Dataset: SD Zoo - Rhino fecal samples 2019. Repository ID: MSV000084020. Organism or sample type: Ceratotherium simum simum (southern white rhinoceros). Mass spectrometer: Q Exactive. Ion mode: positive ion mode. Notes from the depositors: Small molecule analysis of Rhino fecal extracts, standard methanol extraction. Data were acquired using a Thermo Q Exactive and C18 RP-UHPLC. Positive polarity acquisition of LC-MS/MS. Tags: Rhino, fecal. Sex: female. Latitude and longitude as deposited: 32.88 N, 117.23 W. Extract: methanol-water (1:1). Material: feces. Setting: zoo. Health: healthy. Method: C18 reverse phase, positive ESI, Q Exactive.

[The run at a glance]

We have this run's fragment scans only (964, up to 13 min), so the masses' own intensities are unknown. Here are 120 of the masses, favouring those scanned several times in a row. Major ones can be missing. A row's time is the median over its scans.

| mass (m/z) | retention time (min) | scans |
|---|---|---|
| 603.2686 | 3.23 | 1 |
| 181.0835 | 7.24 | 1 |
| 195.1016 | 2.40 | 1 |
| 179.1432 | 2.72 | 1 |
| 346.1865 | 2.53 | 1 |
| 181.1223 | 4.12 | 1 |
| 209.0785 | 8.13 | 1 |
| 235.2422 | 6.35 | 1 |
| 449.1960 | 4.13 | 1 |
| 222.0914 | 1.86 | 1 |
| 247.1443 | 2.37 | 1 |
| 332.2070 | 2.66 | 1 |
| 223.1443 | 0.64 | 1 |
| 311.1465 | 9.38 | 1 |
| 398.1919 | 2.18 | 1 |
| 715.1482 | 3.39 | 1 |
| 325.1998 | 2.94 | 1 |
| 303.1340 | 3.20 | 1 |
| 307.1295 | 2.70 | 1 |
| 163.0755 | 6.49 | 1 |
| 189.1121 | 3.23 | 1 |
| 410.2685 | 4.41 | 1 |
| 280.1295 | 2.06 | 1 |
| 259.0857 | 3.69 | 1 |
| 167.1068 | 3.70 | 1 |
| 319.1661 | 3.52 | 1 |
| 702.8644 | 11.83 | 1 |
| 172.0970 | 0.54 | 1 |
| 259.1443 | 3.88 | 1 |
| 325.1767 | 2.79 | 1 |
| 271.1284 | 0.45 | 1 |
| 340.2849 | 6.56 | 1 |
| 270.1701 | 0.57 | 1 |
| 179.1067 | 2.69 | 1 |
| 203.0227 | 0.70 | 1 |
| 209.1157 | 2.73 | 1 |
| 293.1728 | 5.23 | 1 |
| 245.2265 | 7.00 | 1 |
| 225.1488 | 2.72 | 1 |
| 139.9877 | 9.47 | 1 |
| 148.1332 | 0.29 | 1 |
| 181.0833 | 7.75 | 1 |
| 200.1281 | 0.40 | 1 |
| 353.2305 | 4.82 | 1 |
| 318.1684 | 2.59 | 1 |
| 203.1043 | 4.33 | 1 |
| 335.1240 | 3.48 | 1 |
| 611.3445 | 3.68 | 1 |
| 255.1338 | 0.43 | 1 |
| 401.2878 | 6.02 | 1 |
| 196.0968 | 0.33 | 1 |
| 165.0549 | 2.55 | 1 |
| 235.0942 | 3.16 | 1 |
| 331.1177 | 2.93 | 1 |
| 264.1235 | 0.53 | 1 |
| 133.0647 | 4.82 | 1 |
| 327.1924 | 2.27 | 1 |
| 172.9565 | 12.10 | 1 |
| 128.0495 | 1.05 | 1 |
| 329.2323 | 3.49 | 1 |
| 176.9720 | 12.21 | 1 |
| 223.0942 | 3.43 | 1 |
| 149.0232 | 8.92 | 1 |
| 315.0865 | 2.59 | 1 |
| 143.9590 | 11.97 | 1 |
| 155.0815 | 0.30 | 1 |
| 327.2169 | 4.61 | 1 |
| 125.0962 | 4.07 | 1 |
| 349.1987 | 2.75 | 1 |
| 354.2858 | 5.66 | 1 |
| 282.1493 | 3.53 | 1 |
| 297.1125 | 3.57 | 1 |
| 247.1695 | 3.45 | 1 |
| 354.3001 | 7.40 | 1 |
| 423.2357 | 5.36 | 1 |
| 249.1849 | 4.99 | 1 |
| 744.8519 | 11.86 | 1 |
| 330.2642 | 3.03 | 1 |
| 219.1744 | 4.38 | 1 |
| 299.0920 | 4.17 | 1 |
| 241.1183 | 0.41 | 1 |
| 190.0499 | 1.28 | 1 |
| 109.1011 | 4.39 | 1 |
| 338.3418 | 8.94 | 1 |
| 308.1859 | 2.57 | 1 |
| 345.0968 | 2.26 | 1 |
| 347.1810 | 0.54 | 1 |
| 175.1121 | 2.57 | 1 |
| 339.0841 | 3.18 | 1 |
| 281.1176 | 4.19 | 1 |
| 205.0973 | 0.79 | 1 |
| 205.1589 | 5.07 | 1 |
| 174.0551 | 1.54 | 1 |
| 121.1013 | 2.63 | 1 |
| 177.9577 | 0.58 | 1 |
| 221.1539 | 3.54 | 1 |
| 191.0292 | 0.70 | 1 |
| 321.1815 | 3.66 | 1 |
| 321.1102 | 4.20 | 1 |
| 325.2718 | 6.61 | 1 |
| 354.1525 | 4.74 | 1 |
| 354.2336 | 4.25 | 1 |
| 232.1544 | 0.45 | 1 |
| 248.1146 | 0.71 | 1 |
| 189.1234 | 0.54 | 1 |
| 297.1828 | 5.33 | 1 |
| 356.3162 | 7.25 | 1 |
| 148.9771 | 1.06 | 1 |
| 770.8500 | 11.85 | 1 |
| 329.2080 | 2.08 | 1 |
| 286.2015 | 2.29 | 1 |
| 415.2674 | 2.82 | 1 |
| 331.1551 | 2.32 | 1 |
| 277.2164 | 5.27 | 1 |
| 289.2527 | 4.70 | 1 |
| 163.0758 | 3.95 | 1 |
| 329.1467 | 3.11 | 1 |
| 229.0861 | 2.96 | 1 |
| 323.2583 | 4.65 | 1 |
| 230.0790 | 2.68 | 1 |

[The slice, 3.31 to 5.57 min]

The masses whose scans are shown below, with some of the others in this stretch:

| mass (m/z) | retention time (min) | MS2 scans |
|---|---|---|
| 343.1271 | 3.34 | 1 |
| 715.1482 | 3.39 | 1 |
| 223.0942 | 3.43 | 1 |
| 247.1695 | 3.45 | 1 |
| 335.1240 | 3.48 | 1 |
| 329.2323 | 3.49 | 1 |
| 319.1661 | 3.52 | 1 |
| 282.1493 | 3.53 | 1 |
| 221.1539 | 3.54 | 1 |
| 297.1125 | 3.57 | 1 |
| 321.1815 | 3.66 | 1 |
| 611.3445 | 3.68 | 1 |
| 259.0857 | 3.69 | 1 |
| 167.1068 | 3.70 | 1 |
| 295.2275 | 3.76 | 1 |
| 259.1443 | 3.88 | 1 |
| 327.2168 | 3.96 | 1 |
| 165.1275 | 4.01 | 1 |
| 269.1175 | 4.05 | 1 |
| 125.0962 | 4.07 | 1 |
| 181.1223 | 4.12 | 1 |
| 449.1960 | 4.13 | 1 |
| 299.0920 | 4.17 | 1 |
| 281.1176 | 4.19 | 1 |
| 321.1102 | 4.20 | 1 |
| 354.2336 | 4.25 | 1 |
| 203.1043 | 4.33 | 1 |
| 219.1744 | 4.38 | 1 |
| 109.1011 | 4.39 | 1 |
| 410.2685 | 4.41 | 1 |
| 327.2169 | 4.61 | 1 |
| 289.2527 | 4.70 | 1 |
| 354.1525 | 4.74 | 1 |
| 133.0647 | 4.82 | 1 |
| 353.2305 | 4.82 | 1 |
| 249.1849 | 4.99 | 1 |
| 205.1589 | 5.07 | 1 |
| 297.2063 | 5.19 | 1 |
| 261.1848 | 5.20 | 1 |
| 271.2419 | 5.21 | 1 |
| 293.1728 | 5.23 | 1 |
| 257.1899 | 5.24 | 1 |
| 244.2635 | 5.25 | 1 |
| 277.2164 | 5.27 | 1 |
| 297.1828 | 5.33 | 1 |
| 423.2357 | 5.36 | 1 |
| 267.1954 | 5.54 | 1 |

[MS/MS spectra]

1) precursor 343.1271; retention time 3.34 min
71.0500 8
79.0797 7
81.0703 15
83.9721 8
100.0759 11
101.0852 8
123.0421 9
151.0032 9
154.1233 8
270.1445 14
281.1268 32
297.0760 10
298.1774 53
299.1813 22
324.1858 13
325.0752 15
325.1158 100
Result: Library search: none. Formula: undetermined. Losses from the precursor: H2O to 325.1158. Small ions: 154.1233 C9H16NO+, 100.0759 C5H10NO+, 81.0703 C6H9+.

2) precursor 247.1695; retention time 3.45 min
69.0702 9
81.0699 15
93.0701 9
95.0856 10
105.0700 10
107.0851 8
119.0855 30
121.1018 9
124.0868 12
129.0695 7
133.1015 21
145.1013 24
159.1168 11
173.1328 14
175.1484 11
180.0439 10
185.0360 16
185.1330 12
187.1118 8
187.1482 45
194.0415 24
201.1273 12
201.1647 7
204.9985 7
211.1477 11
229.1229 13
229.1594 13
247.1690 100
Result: Composition C16H23O2+; not identified further. Confidence 1.00.
Ranked candidates for C16H22O2 [M+H]+:
C=C1CCCC2(C)CC3OC(=O)C4(CC4)C3CC12 (0.15)
O=C1CC2CCC3(CC3)C3CCC4(CC4)C3C2O1 (0.05)
something else (0.80)
Peaks:
247.1690: C16H23O2+ (precursor)
229.1594: C16H21O+ (loss of H2O)
211.1477: C16H19+ (loss of 2 H2O)
201.1647: C15H21+ (loss of CH2O2)
201.1273: C14H17O+ (loss of C2H6O)
187.1482: C14H19+ (loss of C2H4O2)
187.1118: C13H15O+ (loss of C3H8O)
185.1330: C14H17+ (loss of C2H6O2)
175.1484: C13H19+ (loss of C3H4O2)
173.1328: C13H17+ (loss of C3H6O2)
159.1168: C12H15+ (loss of C4H8O2)
145.1013: C11H13+
133.1015: C10H13+
129.0695: C10H9+
121.1018: C9H13+
119.0855: C9H11+
107.0851: C8H11+
105.0700: C8H9+
95.0856: C7H11+
93.0701: C7H9+
81.0699: C6H9+
69.0702: C5H9+

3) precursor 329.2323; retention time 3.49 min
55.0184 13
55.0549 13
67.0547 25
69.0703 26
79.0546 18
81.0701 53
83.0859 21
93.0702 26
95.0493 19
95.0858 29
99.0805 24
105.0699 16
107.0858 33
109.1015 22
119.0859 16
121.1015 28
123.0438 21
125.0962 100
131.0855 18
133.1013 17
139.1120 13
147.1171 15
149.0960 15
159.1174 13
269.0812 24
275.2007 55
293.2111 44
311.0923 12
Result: Composition C18H33O5+; not identified further. Confidence 1.00.
Peaks:
293.2111: C18H29O3+ (loss of 2 H2O)
275.2007: C18H27O2+ (loss of 3 H2O)
159.1174: C12H15+
149.0960: C10H13O+
147.1171: C11H15+
139.1120: C9H15O+
133.1013: C10H13+
131.0855: C10H11+
125.0962: C8H13O+
123.0438: C7H7O2+
121.1015: C9H13+
119.0859: C9H11+
109.1015: C8H13+
107.0858: C8H11+
105.0699: C8H9+
99.0805: C6H11O+
95.0858: C7H11+
95.0493: C6H7O+
93.0702: C7H9+
83.0859: C6H11+
81.0701: C6H9+
79.0546: C6H7+
69.0703: C5H9+
67.0547: C5H7+
55.0549: C4H7+
55.0184: C3H3O+

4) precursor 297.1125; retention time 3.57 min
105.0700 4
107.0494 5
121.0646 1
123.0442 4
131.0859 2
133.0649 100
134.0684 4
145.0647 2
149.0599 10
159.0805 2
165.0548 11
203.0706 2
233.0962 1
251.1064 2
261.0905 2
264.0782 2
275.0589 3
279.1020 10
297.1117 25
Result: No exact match. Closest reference: Enterolactone, O=C1OCC(Cc2cccc(O)c2)C1Cc1cccc(O)c1 ([M+H-H2O]+ 281.1172), shifted by +15.9949 (+O). 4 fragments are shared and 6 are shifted. Ion formula C18H17O4+. Likely change: an extra oxygen (hydroxylated or oxidized form). The link is tentative.
Peaks:
297.1117: C18H17O4+ (precursor)
279.1020: C18H15O3+ (loss of H2O)
261.0905: C18H13O2+ (loss of 2 H2O)
251.1064: C17H15O2+ (loss of CH2O2)
233.0962: C17H13O+ (loss of CH2O2 + H2O)
165.0548: C9H9O3+
149.0599: C9H9O2+
145.0647: C10H9O+
133.0649: C9H9O+
123.0442: C7H7O2+
121.0646: C8H9O+
107.0494: C7H7O+
105.0700: C8H9+

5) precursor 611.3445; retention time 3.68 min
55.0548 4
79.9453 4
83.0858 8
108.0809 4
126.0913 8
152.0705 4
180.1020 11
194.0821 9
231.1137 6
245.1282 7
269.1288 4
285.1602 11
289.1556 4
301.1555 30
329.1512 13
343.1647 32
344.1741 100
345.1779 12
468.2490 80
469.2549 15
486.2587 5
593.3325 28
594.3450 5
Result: Likely formula C33H46N4O7 ([M+H]+, ion C33H47N4O7+). Confidence 0.97. Likely class: Tetrapyrroles and derivatives.
Peaks:
593.3325: C33H45N4O6+ (loss of H2O)
468.2490: C26H34N3O5+
344.1741: C19H24N2O4+•
343.1647: C19H23N2O4+
301.1555: C17H21N2O3+
289.1556: C16H21N2O3+
285.1602: C17H21N2O2+
245.1282: C14H17N2O2+
231.1137: C13H15N2O2+
194.0821: C10H12NO3+
180.1020: C10H14NO2+
152.0705: C8H10NO2+
126.0913: C7H12NO+
108.0809: C7H10N+
83.0858: C6H11+
55.0548: C4H7+

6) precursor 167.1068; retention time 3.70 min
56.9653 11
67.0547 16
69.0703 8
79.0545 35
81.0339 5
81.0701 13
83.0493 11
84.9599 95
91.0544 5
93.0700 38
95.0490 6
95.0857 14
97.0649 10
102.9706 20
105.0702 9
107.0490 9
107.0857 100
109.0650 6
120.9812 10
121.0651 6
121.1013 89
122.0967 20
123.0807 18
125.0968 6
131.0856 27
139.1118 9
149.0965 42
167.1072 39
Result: Composition C10H15O2+; not identified further. Confidence 1.00.
Peaks:
167.1072: C10H15O2+ (precursor)
149.0965: C10H13O+ (loss of H2O)
139.1118: C9H15O+ (loss of CO)
131.0856: C10H11+ (loss of 2 H2O)
125.0968: C8H13O+ (loss of C2H2O)
123.0807: C8H11O+ (loss of C2H4O)
121.1013: C9H13+ (loss of CH2O2)
121.0651: C8H9O+ (loss of C2H6O)
109.0650: C7H9O+ (loss of C3H6O)
107.0857: C8H11+ (loss of C2H4O2)
107.0490: C7H7O+ (loss of C3H8O)
105.0702: C8H9+ (loss of C2H6O2)
97.0649: C6H9O+ (loss of C4H6O)
95.0857: C7H11+ (loss of C3H4O2)
95.0490: C6H7O+ (loss of C4H8O)
93.0700: C7H9+ (loss of C3H6O2)
91.0544: C7H7+ (loss of C3H8O2)
83.0493: C5H7O+ (loss of C5H8O)
81.0701: C6H9+ (loss of C4H6O2)
81.0339: C5H5O+ (loss of C5H10O)
79.0545: C6H7+ (loss of C4H8O2)
69.0703: C5H9+ (loss of C5H6O2)
67.0547: C5H7+

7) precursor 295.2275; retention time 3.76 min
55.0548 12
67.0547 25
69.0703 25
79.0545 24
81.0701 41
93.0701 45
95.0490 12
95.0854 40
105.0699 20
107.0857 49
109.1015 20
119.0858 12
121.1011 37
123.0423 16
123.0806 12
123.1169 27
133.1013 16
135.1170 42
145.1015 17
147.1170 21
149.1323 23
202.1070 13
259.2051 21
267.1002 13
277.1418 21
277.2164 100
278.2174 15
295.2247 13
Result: Composition C18H31O3+; not identified further. Confidence 1.00.
Peaks:
295.2247: C18H31O3+ (precursor)
277.2164: C18H29O2+ (loss of H2O)
259.2051: C18H27O+ (loss of 2 H2O)
149.1323: C11H17+
147.1170: C11H15+
145.1015: C11H13+
135.1170: C10H15+
133.1013: C10H13+
123.1169: C9H15+
123.0806: C8H11O+
121.1011: C9H13+
119.0858: C9H11+
109.1015: C8H13+
107.0857: C8H11+
105.0699: C8H9+
95.0854: C7H11+
95.0490: C6H7O+
93.0701: C7H9+
81.0701: C6H9+
79.0545: C6H7+
69.0703: C5H9+
67.0547: C5H7+
55.0548: C4H7+

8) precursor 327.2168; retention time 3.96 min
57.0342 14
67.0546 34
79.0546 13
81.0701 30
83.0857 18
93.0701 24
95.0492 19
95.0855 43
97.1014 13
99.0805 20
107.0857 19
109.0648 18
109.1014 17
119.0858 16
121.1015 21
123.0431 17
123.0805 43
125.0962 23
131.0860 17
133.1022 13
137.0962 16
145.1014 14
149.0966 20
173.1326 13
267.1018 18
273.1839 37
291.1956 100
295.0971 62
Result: Composition C18H31O5+; not identified further. Confidence 0.99.
Peaks:
291.1956: C18H27O3+ (loss of 2 H2O)
173.1326: C13H17+
149.0966: C10H13O+
145.1014: C11H13+
137.0962: C9H13O+
133.1022: C10H13+
131.0860: C10H11+
125.0962: C8H13O+
123.0805: C8H11O+
121.1015: C9H13+
119.0858: C9H11+
109.1014: C8H13+
109.0648: C7H9O+
107.0857: C8H11+
99.0805: C6H11O+
97.1014: C7H13+
95.0855: C7H11+
95.0492: C6H7O+
93.0701: C7H9+
83.0857: C6H11+
81.0701: C6H9+
79.0546: C6H7+
67.0546: C5H7+
57.0342: C3H5O+

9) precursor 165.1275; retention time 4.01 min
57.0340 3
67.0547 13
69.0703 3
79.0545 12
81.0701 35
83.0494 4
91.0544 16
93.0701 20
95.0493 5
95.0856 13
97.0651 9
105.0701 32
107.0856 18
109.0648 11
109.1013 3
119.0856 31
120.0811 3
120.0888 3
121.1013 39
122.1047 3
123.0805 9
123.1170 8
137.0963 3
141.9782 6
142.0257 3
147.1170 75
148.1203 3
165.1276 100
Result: Composition C11H17O+; not identified further. Confidence 1.00. Likely class: Organooxygen compounds.
Peaks:
165.1276: C11H17O+ (precursor)
147.1170: C11H15+ (loss of H2O)
123.1170: C9H15+ (loss of C2H2O)
123.0805: C8H11O+ (loss of C3H6)
121.1013: C9H13+ (loss of C2H4O)
119.0856: C9H11+ (loss of C2H6O)
109.1013: C8H13+ (loss of C3H4O)
109.0648: C7H9O+ (loss of C4H8)
107.0856: C8H11+ (loss of C3H6O)
105.0701: C8H9+ (loss of C3H8O)
97.0651: C6H9O+ (loss of C5H8)
95.0856: C7H11+ (loss of C4H6O)
95.0493: C6H7O+ (loss of C5H10)
93.0701: C7H9+ (loss of C4H8O)
91.0544: C7H7+ (loss of C4H10O)
83.0494: C5H7O+ (loss of C6H10)
81.0701: C6H9+ (loss of C5H8O)
79.0545: C6H7+ (loss of C5H10O)
69.0703: C5H9+ (loss of C6H8O)
67.0547: C5H7+ (loss of C6H10O)
57.0340: C3H5O+

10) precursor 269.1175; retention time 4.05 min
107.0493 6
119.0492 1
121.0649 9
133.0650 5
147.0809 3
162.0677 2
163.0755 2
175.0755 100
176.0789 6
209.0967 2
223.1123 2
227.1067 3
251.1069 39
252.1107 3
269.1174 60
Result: Composition C17H17O3+; not identified further. Confidence 1.00.
Peaks:
269.1174: C17H17O3+ (precursor)
251.1069: C17H15O2+ (loss of H2O)
175.0755: C11H11O2+ (loss of C6H6O)
133.0650: C9H9O+
121.0649: C8H9O+
107.0493: C7H7O+

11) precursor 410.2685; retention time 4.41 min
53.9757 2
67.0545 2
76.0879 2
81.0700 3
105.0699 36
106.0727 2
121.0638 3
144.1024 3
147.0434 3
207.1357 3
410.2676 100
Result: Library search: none. Formula: undetermined. Small ions: 144.1024 C7H14NO2+, 105.0699 C8H9+, 81.0700 C6H9+, 67.0545 C5H7+.

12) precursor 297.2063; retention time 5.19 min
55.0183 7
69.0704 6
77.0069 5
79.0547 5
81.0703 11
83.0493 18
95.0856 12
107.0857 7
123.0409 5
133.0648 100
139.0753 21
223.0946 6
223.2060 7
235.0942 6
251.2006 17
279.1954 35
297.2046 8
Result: Tentative composition C17H29O4+. Confidence 0.78.
Peaks:
297.2046: C17H29O4+ (precursor)
279.1954: C17H27O3+ (loss of H2O)
251.2006: C16H27O2+ (loss of CH2O2)
223.2060: C15H27O+ (loss of C2H2O3)
139.0753: C8H11O2+
133.0648: C9H9O+
107.0857: C8H11+
95.0856: C7H11+
83.0493: C5H7O+
81.0703: C6H9+
79.0547: C6H7+
69.0704: C5H9+
55.0183: C3H3O+

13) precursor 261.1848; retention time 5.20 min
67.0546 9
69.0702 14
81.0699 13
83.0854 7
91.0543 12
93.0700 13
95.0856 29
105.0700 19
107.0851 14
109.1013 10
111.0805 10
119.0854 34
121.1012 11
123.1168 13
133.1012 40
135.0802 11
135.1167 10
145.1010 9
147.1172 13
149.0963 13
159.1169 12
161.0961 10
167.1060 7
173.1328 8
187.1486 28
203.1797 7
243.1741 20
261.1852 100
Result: Composition C17H25O2+; not identified further. Confidence 0.99.
Peaks:
261.1852: C17H25O2+ (precursor)
243.1741: C17H23O+ (loss of H2O)
203.1797: C15H23+ (loss of C2H2O2)
187.1486: C14H19+ (loss of C3H6O2)
173.1328: C13H17+ (loss of C4H8O2)
167.1060: C10H15O2+ (loss of C7H10)
161.0961: C11H13O+
159.1169: C12H15+
149.0963: C10H13O+
147.1172: C11H15+
145.1010: C11H13+
135.1167: C10H15+
135.0802: C9H11O+
133.1012: C10H13+
123.1168: C9H15+
121.1012: C9H13+
119.0854: C9H11+
111.0805: C7H11O+
109.1013: C8H13+
107.0851: C8H11+
105.0700: C8H9+
95.0856: C7H11+
93.0700: C7H9+
91.0543: C7H7+
83.0854: C6H11+
81.0699: C6H9+
69.0702: C5H9+
67.0546: C5H7+

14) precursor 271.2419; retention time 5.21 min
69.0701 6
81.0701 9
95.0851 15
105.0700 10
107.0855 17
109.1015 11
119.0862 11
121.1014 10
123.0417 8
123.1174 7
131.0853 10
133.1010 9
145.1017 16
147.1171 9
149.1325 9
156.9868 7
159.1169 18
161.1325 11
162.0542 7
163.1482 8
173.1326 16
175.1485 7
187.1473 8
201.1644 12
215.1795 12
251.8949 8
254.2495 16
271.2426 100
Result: Composition C20H31+; not identified further. Confidence 1.00.
Peaks:
271.2426: C20H31+ (precursor)
215.1795: C16H23+ (loss of C4H8)
201.1644: C15H21+ (loss of C5H10)
175.1485: C13H19+ (loss of C7H12)
173.1326: C13H17+ (loss of C7H14)
163.1482: C12H19+
161.1325: C12H17+
159.1169: C12H15+
149.1325: C11H17+
147.1171: C11H15+
145.1017: C11H13+
133.1010: C10H13+
131.0853: C10H11+
123.1174: C9H15+
121.1014: C9H13+
119.0862: C9H11+
109.1015: C8H13+
107.0855: C8H11+
105.0700: C8H9+
95.0851: C7H11+
81.0701: C6H9+
69.0701: C5H9+

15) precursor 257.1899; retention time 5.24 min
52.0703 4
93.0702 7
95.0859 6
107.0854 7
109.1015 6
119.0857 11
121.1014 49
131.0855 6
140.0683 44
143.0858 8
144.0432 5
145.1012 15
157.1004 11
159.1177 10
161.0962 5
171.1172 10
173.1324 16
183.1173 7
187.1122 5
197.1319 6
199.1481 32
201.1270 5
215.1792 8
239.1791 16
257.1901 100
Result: Composition C18H25O+; not identified further. Confidence 1.00. Likely class: Prenol lipids.
Ranked candidates for C18H26O2 [M+H-H2O]+:
CC(=O)C=CC=C(C)C=CC1=C(C)C(O)CCC1(C)C (0.15)
CC(=O)C=CC=C(C)C=CC1C(C)=CC(O)CC1(C)C (0.11)
something else (0.74)
Peaks:
257.1901: C18H25O+ (precursor)
239.1791: C18H23+ (loss of H2O)
215.1792: C16H23+ (loss of C2H2O)
201.1270: C14H17O+ (loss of C4H8)
199.1481: C15H19+ (loss of C3H6O)
197.1319: C15H17+ (loss of C3H8O)
187.1122: C13H15O+ (loss of C5H10)
183.1173: C14H15+ (loss of C4H10O)
173.1324: C13H17+ (loss of C5H8O)
171.1172: C13H15+ (loss of C5H10O)
161.0962: C11H13O+ (loss of C7H12)
159.1177: C12H15+ (loss of C6H10O)
157.1004: C12H13+
145.1012: C11H13+
143.0858: C11H11+
131.0855: C10H11+
121.1014: C9H13+
119.0857: C9H11+
109.1015: C8H13+
107.0854: C8H11+
95.0859: C7H11+
93.0702: C7H9+

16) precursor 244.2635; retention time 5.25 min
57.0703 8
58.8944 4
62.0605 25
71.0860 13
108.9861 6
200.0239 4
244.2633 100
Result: Likely formula C15H33NO ([M+H]+, ion C15H34NO+). Confidence 0.95.
Ranked candidates for C15H33NO [M+H]+:
2-(tridecan-2-ylamino)ethanol, CCCCCCCCCCCC(C)NCCO (0.15)
something else (0.85)
Peaks:
244.2633: C15H34NO+ (precursor)
71.0860: C5H11+
62.0605: C2H8NO+
57.0703: C4H9+

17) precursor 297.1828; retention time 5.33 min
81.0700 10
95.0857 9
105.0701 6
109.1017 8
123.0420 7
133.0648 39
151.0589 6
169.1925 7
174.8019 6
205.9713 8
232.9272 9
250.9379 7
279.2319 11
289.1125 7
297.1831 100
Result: Composition C18H26NaO2+; not identified further. This ion alone may not settle the call. Confidence 0.98.
Peaks:
297.1831: C18H26NaO2+ (precursor)
133.0648: C9H9O+
123.0420: C5H8NaO2+
109.1017: C8H13+
105.0701: C8H9+
95.0857: C7H11+
81.0700: C6H9+

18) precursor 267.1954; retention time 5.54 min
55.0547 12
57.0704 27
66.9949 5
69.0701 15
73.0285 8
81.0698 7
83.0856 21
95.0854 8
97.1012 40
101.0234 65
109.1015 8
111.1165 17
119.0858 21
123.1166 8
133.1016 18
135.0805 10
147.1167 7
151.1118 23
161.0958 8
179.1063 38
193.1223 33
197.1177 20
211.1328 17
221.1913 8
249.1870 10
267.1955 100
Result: Composition C16H27O3+; not identified further. Confidence 1.00.
Peaks:
267.1955: C16H27O3+ (precursor)
211.1328: C12H19O3+ (loss of C4H8)
197.1177: C11H17O3+ (loss of C5H10)
193.1223: C12H17O2+ (loss of C4H10O)
179.1063: C11H15O2+ (loss of C5H12O)
151.1118: C10H15O+
147.1167: C11H15+
135.0805: C9H11O+
133.1016: C10H13+
123.1166: C9H15+
119.0858: C9H11+
111.1165: C8H15+
109.1015: C8H13+
101.0234: C4H5O3+
97.1012: C7H13+
95.0854: C7H11+
83.0856: C6H11+
81.0698: C6H9+
73.0285: C3H5O2+
69.0701: C5H9+
57.0704: C4H9+
55.0547: C4H7+

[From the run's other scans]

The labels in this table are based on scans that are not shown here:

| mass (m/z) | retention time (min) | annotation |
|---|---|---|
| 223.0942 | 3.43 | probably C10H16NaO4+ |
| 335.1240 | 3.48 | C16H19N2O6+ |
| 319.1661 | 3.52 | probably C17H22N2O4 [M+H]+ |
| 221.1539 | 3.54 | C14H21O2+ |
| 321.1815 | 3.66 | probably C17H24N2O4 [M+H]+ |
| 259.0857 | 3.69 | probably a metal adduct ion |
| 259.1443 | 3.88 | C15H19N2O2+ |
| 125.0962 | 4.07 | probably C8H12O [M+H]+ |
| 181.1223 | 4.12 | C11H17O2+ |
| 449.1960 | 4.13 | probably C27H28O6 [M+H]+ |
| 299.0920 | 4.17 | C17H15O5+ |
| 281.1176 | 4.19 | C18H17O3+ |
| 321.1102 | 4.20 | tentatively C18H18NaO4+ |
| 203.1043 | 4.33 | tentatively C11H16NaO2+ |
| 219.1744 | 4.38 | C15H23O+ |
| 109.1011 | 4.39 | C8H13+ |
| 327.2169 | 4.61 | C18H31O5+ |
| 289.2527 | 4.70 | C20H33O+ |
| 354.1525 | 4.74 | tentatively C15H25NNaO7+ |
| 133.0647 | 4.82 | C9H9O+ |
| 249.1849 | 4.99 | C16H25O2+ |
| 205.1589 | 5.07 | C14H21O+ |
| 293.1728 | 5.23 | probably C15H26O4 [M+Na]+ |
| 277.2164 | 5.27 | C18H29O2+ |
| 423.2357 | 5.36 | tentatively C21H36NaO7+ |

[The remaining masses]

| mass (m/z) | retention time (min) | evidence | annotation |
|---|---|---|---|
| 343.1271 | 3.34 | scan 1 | no label |
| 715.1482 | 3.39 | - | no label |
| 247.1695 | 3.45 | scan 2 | C16H23O2+ |
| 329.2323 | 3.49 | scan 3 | C18H33O5+ |
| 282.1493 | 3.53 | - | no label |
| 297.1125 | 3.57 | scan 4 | C18H17O4+ |
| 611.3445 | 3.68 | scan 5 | probably C33H46N4O7 [M+H]+ |
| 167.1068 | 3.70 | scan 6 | C10H15O2+ |
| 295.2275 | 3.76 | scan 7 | C18H31O3+ |
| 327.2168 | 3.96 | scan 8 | C18H31O5+ |
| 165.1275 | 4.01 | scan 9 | C11H17O+ |
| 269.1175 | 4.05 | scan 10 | C17H17O3+ |
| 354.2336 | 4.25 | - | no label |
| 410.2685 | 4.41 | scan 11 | no label |
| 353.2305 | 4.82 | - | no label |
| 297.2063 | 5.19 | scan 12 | tentatively C17H29O4+ |
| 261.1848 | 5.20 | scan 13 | C17H25O2+ |
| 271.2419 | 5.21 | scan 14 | C20H31+ |
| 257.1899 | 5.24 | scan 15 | C18H25O+ |
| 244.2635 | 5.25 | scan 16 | probably C15H33NO [M+H]+ |
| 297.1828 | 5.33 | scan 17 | probably C18H26NaO2+ |
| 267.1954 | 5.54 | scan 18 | C16H27O3+ |